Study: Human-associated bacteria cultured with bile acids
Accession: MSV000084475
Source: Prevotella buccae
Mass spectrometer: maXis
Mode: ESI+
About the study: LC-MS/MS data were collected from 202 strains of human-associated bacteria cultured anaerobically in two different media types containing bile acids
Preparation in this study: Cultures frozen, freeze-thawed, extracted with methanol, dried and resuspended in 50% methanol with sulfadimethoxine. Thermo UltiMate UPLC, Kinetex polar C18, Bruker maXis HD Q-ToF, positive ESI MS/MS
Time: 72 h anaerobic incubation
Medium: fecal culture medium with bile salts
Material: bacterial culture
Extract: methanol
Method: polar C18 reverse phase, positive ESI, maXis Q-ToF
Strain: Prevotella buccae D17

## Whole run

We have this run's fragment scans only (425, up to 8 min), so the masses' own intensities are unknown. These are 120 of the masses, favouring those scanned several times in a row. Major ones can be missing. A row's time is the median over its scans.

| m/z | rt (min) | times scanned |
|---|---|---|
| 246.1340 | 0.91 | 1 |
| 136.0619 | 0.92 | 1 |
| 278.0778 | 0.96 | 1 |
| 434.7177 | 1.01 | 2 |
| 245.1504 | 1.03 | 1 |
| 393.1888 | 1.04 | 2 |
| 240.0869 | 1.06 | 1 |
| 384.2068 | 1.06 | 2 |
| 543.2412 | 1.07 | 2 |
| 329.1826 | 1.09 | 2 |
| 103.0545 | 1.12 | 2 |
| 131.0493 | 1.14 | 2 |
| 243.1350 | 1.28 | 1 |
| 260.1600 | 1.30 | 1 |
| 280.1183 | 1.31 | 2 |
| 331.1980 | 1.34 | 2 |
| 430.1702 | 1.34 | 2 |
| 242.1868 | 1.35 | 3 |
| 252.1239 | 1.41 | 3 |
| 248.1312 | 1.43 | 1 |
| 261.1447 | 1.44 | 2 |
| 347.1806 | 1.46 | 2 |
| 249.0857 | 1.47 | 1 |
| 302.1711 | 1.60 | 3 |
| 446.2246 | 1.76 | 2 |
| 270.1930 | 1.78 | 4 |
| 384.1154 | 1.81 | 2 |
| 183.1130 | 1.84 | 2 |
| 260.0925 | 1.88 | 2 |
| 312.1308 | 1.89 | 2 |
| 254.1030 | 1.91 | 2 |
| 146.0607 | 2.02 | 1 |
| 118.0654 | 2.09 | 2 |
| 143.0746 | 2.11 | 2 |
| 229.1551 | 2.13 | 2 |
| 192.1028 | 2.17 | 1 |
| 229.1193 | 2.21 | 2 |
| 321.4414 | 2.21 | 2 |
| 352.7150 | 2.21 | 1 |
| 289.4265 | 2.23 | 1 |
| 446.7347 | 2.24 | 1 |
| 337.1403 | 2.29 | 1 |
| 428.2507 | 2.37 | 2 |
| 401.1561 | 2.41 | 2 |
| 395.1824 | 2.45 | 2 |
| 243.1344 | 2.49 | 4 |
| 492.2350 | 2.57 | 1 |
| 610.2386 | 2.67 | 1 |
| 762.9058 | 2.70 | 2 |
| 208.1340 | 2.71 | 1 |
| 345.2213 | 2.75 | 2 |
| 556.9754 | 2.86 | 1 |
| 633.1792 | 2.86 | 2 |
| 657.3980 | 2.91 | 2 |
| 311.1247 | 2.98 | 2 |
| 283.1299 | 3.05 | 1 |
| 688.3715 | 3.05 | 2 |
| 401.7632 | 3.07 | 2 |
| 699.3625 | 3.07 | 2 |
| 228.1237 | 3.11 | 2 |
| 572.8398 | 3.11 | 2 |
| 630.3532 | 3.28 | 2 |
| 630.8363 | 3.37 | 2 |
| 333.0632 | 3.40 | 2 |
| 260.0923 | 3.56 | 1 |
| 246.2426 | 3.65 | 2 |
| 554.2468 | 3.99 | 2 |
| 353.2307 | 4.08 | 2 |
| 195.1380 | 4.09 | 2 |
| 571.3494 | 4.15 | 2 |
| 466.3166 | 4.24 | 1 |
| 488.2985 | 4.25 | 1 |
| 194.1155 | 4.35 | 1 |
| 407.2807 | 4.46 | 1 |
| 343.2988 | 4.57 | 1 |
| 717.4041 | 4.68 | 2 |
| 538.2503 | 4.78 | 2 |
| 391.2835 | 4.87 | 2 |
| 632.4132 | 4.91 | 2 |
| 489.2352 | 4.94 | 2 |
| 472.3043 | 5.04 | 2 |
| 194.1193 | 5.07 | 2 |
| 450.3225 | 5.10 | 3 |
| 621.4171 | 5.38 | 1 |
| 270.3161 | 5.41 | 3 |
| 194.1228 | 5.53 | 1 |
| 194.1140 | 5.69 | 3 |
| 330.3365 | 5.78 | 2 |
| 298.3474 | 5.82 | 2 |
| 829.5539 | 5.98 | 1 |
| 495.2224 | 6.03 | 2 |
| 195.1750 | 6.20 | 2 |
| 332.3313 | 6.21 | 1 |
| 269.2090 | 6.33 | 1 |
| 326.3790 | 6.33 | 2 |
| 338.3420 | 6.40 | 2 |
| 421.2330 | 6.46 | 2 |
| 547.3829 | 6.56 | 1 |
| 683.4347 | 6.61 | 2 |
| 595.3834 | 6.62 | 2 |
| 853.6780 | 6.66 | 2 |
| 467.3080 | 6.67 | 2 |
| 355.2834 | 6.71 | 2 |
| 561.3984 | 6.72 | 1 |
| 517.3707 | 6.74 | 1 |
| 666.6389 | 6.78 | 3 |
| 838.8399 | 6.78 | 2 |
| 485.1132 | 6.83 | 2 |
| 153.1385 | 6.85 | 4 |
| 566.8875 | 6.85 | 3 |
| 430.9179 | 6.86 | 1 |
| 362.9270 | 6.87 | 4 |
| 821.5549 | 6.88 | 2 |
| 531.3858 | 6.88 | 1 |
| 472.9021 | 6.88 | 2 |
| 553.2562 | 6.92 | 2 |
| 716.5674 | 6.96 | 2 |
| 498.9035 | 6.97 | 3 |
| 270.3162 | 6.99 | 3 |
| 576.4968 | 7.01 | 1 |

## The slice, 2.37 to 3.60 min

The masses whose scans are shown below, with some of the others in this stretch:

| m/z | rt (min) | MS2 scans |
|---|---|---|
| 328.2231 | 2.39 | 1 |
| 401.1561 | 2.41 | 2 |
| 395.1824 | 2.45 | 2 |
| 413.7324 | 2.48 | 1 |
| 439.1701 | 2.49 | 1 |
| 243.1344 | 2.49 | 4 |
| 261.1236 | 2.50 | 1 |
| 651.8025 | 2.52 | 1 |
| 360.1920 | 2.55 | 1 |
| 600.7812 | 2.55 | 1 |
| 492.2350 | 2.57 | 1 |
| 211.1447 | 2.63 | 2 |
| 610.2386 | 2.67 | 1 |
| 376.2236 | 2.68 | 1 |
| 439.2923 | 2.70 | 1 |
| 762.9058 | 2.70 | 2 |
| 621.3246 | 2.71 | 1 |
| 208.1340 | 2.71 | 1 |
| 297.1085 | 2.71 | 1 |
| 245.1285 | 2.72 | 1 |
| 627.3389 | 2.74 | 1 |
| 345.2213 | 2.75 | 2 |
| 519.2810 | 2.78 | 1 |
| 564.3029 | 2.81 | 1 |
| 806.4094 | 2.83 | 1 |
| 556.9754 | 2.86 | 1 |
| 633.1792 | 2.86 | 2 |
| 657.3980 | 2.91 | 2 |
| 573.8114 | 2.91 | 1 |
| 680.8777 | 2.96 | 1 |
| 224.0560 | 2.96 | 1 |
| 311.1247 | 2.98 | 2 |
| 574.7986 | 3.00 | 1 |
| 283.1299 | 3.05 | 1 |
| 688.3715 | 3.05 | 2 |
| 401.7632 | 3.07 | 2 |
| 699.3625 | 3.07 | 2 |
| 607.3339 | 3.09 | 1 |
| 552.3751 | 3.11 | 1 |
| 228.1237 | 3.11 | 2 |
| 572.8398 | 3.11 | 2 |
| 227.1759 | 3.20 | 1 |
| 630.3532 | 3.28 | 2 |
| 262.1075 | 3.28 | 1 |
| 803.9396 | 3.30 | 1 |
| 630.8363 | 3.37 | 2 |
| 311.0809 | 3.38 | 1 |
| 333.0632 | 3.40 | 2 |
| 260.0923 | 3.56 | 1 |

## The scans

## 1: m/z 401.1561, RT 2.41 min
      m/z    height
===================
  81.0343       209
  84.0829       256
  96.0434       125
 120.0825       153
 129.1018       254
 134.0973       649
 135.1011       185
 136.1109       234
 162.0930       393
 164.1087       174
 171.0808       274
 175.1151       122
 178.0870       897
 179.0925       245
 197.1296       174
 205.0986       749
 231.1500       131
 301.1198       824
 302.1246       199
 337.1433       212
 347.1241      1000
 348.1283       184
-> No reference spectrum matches. No confident formula. Precursor loses 3 H2O to 347.1241. Fragments with one fitting formula: 134.0973 C9H12N+, 81.0343 C5H5O+.

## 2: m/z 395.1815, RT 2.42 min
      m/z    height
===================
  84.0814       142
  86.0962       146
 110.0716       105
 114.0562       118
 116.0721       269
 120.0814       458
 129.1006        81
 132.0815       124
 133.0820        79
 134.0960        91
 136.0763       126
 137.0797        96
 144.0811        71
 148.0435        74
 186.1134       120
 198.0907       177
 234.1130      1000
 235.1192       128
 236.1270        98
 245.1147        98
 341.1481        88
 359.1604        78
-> Ion C19H27N2O7+, likely [M+H]+ of C19H26N2O7; structure open. A better scan would help confirm this.
Peak formulas, by exact mass: 359.1604 = C19H23N2O5+ | 245.1147 = C10H17N2O5+ | 234.1130 = C13H16NO3+ | 186.1134 = C9H16NO3+ | 144.0811 = C10H10N+ | 136.0763 = C8H10NO+ | 134.0960 = C9H12N+ | 132.0815 = C9H10N+ | 120.0814 = C8H10N+ | 114.0562 = C5H8NO2+ | 86.0962 = C5H12N+ | 84.0814 = C5H10N+

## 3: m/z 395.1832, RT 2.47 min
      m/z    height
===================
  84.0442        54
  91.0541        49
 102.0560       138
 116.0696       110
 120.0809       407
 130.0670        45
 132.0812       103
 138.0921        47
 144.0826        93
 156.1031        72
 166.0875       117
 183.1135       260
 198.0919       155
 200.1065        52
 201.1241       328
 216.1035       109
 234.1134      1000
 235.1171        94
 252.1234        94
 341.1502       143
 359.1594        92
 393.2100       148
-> Ion C19H27N2O7+, likely [M+H]+ of C19H26N2O7; structure open.
Peak formulas, by exact mass: 359.1594 = C19H23N2O5+ | 341.1502 = C19H21N2O4+ | 252.1234 = C13H18NO4+ | 234.1134 = C13H16NO3+ | 216.1035 = C13H14NO2+ | 201.1241 = C9H17N2O3+ | 200.1065 = C13H14NO+ | 198.0919 = C13H12NO+ | 183.1135 = C9H15N2O2+ | 166.0875 = C9H12NO2+ | 156.1031 = C8H14NO2+ | 138.0921 = C8H12NO+ | 132.0812 = C9H10N+ | 120.0809 = C8H10N+ | 102.0560 = C4H8NO2+ | 91.0541 = C7H7+ | 84.0442 = C4H6NO+

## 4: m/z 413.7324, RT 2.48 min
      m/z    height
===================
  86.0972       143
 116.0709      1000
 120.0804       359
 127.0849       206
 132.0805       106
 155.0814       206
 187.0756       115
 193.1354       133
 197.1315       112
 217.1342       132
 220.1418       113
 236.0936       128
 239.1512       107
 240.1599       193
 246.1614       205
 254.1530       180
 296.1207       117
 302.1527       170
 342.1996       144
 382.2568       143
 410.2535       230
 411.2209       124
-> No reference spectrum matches. No confident formula. Fragments with one fitting formula: 132.0805 C9H10N+, 120.0804 C8H10N+, 116.0709 C5H10NO2+, 86.0972 C5H12N+.

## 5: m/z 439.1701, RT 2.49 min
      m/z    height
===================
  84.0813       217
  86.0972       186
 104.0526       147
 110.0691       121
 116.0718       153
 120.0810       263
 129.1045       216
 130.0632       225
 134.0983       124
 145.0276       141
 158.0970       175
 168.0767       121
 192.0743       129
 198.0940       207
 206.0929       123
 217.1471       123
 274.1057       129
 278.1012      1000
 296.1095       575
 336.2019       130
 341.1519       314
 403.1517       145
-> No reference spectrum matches. No confident formula. Precursor loses 2 H2O to 403.1517. Fragments with one fitting formula: 168.0767 C7H10N3O2+, 158.0970 C11H12N+, 120.0810 C8H10N+, 116.0718 C5H10NO2+, 86.0972 C5H12N+, 84.0813 C5H10N+.

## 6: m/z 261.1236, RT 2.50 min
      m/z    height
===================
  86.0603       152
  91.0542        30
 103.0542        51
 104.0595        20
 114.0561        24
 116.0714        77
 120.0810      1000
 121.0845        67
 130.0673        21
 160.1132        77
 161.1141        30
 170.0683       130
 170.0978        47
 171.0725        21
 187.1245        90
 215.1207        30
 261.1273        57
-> Ion formula C14H17N2O3+; adduct and structure open.
Peak formulas, by exact mass: 187.1245 = C12H15N2+ | 170.0978 = C12H12N+ | 170.0683 = C7H10N2O3+• | 160.1132 = C11H14N+ | 120.0810 = C8H10N+ | 116.0714 = C5H10NO2+ | 103.0542 = C8H7+ | 86.0603 = C4H8NO+

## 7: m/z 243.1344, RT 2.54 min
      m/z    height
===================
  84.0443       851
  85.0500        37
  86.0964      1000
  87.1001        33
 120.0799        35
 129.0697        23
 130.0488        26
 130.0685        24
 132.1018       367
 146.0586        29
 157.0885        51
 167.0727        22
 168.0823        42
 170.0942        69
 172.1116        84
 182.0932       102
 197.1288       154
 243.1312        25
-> Ion formula C11H19N2O4+; adduct and structure open.
Peak formulas, by exact mass: 197.1288 = C10H17N2O2+ | 132.1018 = C6H14NO2+ | 86.0964 = C5H12N+ | 84.0443 = C4H6NO+

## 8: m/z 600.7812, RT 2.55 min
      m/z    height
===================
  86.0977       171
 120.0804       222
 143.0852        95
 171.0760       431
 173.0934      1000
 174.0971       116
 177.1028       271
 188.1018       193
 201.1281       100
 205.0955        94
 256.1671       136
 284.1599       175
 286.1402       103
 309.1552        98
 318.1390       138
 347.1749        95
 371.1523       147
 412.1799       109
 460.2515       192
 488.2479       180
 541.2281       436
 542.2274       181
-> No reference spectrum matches. No confident formula. Fragments with one fitting formula: 143.0852 C11H11+, 120.0804 C8H10N+.

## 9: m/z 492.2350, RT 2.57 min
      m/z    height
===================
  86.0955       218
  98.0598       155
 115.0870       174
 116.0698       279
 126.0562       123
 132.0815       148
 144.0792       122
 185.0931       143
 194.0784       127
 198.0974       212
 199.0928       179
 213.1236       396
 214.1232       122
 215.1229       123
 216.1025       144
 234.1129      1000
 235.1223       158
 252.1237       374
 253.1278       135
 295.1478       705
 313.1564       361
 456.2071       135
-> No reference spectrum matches. Candidate ion formulas, none certain: C24H34N3O8+ 0.13. Fragments with one fitting formula: 132.0815 C9H10N+, 126.0562 C6H8NO2+, 115.0870 C5H11N2O+.

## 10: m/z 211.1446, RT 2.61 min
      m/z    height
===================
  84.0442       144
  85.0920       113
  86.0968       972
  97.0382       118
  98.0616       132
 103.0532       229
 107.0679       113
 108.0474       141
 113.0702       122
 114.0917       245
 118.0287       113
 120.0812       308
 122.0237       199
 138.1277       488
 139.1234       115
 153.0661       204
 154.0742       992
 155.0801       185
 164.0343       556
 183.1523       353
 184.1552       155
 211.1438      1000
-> Tentatively Cyclo(proline-leucine), CC(C)CC1NC(=O)C2CCCN2C1=O or a related isomer (C11H18N2O2, [M+H]+). Class: Carboxylic acids and derivatives.
Peak formulas, by exact mass: 211.1438 = C11H19N2O2+ precursor | 154.0742 = C7H10N2O2+• | 153.0661 = C7H9N2O2+ | 139.1234 = C8H15N2+ | 138.1277 = C9H16N+ | 120.0812 = C8H10N+ | 114.0917 = C6H12NO+ | 86.0968 = C5H12N+ | 84.0442 = C4H6NO+

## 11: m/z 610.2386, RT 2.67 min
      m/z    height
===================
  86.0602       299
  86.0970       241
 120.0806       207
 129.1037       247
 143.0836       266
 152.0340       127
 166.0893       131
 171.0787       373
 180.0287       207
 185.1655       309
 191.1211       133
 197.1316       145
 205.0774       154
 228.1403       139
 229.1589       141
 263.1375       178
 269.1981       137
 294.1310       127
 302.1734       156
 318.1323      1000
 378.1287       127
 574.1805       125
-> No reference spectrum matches. No confident formula. Fragments with one fitting formula: 120.0806 C8H10N+, 86.0970 C5H12N+, 86.0602 C4H8NO+.

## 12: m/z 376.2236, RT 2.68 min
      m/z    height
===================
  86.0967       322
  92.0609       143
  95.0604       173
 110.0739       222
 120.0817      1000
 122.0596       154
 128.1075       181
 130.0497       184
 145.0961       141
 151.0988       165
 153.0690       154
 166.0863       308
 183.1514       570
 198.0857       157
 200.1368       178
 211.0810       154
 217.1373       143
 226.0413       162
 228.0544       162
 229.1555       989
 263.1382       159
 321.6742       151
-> Ion formula probably C20H30N3O4+.
Candidates for C20H29N3O4 [M+H]+, with the chance of each: Phe-Pro-Ile, CCC(C)C(NC(=O)C1CCCN1C(=O)C(N)Cc1ccccc1)C(=O)O (0.21) | CC(C)C(NC(=O)C1CCN(C(=O)C(N)Cc2ccccc2)CC1)C(=O)O (0.20) | CC(N)C(=O)NCC1CCC(C(=O)NC(Cc2ccccc2)C(=O)O)CC1 (0.06) | none of these (0.53)
Peak formulas, by exact mass: 263.1382 = C14H19N2O3+ | 229.1555 = C11H21N2O3+ | 166.0863 = C9H12NO2+ | 151.0988 = C9H13NO+• | 130.0497 = C5H8NO3+ | 128.1075 = C7H14NO+ | 122.0596 = C7H8NO+ | 120.0817 = C8H10N+ | 95.0604 = C5H7N2+ | 86.0967 = C5H12N+

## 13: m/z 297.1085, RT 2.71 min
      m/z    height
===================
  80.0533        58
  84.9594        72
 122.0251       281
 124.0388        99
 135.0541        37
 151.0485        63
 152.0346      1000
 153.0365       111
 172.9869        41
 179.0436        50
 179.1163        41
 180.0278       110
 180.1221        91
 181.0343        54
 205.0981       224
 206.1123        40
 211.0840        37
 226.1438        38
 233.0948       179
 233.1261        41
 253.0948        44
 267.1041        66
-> Ion C13H17N2O6+, likely [M+H]+ of C13H16N2O6; structure open.
Peak formulas, by exact mass: 205.0981 = C11H13N2O2+ | 152.0346 = C7H6NO3+ | 124.0388 = C6H6NO2+

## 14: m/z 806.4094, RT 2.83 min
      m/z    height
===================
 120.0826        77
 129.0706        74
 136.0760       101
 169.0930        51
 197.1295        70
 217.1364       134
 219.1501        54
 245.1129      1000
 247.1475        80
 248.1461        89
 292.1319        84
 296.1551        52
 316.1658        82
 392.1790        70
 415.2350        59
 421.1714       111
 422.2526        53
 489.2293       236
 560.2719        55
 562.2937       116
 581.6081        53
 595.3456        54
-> Ion formula probably C41H56N7O10+.
Candidates for C41H55N7O10 [M+H]+, with the chance of each: CC(NC(=O)C(NC(=O)C(N)Cc1ccccc1)C(C)C)C(=O)N1CCCC1C(=O)NC(Cc1ccccc1)C(=O)N1CCCC1C(=O)NC(CCC(=O)O)C(=O)O (0.16) | none of these (0.84)
Peak formulas, by exact mass: 316.1658 = C17H22N3O3+ | 292.1319 = C15H14N7+ | 248.1461 = C7H18N7O3+ | 247.1475 = C19H19+ | 245.1129 = C10H17N2O5+ | 219.1501 = C13H19N2O+ | 197.1295 = C10H17N2O2+ | 136.0760 = C8H10NO+ | 129.0706 = C10H9+

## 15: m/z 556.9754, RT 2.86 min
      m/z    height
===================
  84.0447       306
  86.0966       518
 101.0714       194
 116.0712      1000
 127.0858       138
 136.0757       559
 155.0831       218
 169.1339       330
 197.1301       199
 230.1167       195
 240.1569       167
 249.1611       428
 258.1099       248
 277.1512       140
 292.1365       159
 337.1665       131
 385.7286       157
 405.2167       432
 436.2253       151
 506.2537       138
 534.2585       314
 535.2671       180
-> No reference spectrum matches. No confident formula. Fragments with one fitting formula: 116.0712 C5H10NO2+, 101.0714 C4H9N2O+, 86.0966 C5H12N+, 84.0447 C4H6NO+.

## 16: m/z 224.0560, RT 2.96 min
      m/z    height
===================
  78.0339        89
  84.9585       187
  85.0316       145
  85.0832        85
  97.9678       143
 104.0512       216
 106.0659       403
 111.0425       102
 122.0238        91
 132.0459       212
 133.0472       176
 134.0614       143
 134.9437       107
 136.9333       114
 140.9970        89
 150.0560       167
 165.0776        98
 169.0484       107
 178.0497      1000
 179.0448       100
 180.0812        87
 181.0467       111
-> Ion C10H10NO5+, likely [M+H]+ of C10H9NO5; structure open.

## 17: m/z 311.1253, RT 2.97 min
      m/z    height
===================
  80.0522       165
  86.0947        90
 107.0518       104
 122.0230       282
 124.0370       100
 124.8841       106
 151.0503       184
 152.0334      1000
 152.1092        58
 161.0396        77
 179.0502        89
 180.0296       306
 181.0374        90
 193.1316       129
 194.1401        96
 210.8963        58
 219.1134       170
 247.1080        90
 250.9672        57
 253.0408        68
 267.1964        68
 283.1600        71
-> Ion formula probably C14H19N2O6+. A better scan would help confirm this.

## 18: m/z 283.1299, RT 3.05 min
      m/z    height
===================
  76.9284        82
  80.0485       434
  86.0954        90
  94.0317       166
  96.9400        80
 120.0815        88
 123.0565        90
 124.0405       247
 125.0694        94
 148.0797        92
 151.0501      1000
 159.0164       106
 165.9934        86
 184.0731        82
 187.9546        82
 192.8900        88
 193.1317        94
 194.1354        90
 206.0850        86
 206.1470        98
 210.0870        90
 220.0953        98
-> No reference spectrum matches. No confident formula. Fragments with one fitting formula: 124.0405 C6H6NO2+, 120.0815 C8H10N+.

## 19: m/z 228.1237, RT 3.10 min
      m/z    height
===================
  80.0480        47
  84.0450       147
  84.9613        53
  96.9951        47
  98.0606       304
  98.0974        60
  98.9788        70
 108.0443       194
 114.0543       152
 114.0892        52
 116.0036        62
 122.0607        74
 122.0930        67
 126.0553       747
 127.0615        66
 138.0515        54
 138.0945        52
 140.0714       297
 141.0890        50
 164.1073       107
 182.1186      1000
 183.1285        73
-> Ion C11H18NO4+, likely [M+H]+ of C11H17NO4; structure open.
Peak formulas, by exact mass: 182.1186 = C10H16NO2+ | 164.1073 = C10H14NO+ | 140.0714 = C7H10NO2+ | 126.0553 = C6H8NO2+ | 122.0607 = C7H8NO+ | 108.0443 = C6H6NO+ | 98.0974 = C6H12N+ | 98.0606 = C5H8NO+ | 84.0450 = C4H6NO+

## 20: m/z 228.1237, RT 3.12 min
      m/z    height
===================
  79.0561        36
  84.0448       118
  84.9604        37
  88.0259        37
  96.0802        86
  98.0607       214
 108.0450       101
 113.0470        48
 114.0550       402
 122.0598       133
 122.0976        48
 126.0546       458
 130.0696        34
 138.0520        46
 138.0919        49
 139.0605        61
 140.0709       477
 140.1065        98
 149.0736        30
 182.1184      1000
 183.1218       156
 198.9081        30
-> Ion C11H18NO4+, likely [M+H]+ of C11H17NO4; structure open.
Peak formulas, by exact mass: 182.1184 = C10H16NO2+ | 140.1065 = C8H14NO+ | 140.0709 = C7H10NO2+ | 138.0919 = C8H12NO+ | 126.0546 = C6H8NO2+ | 122.0976 = C8H12N+ | 122.0598 = C7H8NO+ | 114.0550 = C5H8NO2+ | 108.0450 = C6H6NO+ | 98.0607 = C5H8NO+ | 96.0802 = C6H10N+ | 84.0448 = C4H6NO+

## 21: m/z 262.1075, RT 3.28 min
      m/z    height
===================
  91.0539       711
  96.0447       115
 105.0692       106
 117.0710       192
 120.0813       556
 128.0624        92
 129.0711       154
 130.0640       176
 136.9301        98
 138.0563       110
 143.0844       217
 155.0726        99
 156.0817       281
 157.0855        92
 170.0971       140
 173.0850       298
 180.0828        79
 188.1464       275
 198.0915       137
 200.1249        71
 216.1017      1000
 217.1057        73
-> Ion C14H16NO4+, likely [M+H]+ of C14H15NO4; structure open.
Peak formulas, by exact mass: 216.1017 = C13H14NO2+ | 198.0915 = C13H12NO+ | 173.0850 = C11H11NO+• | 170.0971 = C12H12N+ | 156.0817 = C11H10N+ | 138.0563 = C7H8NO2+ | 129.0711 = C10H9+ | 120.0813 = C8H10N+ | 117.0710 = C9H9+ | 105.0692 = C8H9+ | 96.0447 = C5H6NO+ | 91.0539 = C7H7+

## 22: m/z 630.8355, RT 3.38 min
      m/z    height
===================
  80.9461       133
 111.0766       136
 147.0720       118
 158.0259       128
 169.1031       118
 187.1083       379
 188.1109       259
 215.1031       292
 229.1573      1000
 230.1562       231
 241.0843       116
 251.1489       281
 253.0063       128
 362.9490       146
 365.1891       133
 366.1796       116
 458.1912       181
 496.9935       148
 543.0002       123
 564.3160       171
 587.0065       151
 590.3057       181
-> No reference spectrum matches. No confident formula.

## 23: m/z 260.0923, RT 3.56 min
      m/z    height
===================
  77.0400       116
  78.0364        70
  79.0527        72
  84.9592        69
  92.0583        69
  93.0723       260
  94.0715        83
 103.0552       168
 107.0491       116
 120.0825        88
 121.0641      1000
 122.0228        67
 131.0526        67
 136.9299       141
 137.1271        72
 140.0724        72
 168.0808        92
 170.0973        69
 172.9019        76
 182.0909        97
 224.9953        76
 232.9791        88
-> Ion formula probably C14H14NO4+.

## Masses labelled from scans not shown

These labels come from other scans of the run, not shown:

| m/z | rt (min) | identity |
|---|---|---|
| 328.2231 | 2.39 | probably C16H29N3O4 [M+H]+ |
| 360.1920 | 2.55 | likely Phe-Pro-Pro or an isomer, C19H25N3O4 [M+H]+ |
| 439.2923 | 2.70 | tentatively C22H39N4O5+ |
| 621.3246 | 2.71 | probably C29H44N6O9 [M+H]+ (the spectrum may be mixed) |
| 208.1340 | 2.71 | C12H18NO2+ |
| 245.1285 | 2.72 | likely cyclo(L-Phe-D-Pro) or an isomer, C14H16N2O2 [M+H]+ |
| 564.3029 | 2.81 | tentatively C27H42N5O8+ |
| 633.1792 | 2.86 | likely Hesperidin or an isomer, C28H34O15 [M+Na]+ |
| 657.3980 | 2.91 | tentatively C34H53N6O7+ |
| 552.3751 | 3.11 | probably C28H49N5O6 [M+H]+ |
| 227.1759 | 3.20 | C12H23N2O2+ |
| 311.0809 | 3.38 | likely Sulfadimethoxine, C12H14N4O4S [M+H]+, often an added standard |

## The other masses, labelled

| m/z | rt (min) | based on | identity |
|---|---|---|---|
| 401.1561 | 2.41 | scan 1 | not assigned |
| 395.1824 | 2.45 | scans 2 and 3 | probably C19H26N2O7 [M+H]+ |
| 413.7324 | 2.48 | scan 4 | not assigned |
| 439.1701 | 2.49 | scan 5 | not assigned |
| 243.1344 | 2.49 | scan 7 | C11H19N2O4+ |
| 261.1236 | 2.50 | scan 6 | C14H17N2O3+ |
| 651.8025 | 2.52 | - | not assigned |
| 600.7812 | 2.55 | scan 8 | not assigned |
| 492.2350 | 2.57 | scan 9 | not assigned |
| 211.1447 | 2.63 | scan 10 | tentatively Cyclo(proline-leucine) or an isomer, C11H18N2O2 [M+H]+ |
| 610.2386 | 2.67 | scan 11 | not assigned |
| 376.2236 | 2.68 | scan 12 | tentatively C20H30N3O4+ |
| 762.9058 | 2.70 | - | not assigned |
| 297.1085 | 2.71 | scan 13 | probably C13H16N2O6 [M+H]+ |
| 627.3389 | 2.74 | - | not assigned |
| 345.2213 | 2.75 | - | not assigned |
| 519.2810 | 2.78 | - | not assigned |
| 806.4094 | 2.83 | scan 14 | tentatively C41H56N7O10+ |
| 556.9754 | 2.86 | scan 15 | not assigned |
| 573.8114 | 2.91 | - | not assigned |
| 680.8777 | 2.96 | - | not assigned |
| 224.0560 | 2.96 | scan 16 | probably C10H9NO5 [M+H]+ |
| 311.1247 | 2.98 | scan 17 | tentatively C14H19N2O6+ |
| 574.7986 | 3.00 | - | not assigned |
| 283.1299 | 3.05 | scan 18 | not assigned |
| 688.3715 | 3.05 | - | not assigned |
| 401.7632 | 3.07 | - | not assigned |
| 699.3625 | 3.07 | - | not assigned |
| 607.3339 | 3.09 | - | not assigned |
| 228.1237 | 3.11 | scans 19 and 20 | probably C11H17NO4 [M+H]+ |
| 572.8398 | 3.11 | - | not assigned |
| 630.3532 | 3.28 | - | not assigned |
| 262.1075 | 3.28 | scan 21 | probably C14H15NO4 [M+H]+ |
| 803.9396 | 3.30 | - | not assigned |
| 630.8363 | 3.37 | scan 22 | not assigned |
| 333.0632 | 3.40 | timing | probably [M+Na]+ of the molecule that gives 311.0809 (likely Sulfadimethoxine), often an added standard |
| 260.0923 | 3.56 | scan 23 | tentatively C14H14NO4+ |

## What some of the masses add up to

- At 3.38 min, 2 masses probably come from one molecule, likely Sulfadimethoxine (C12H14N4O4S), often an added standard: 311.0809 [M+H]+ and 333.0632 [M+Na]+.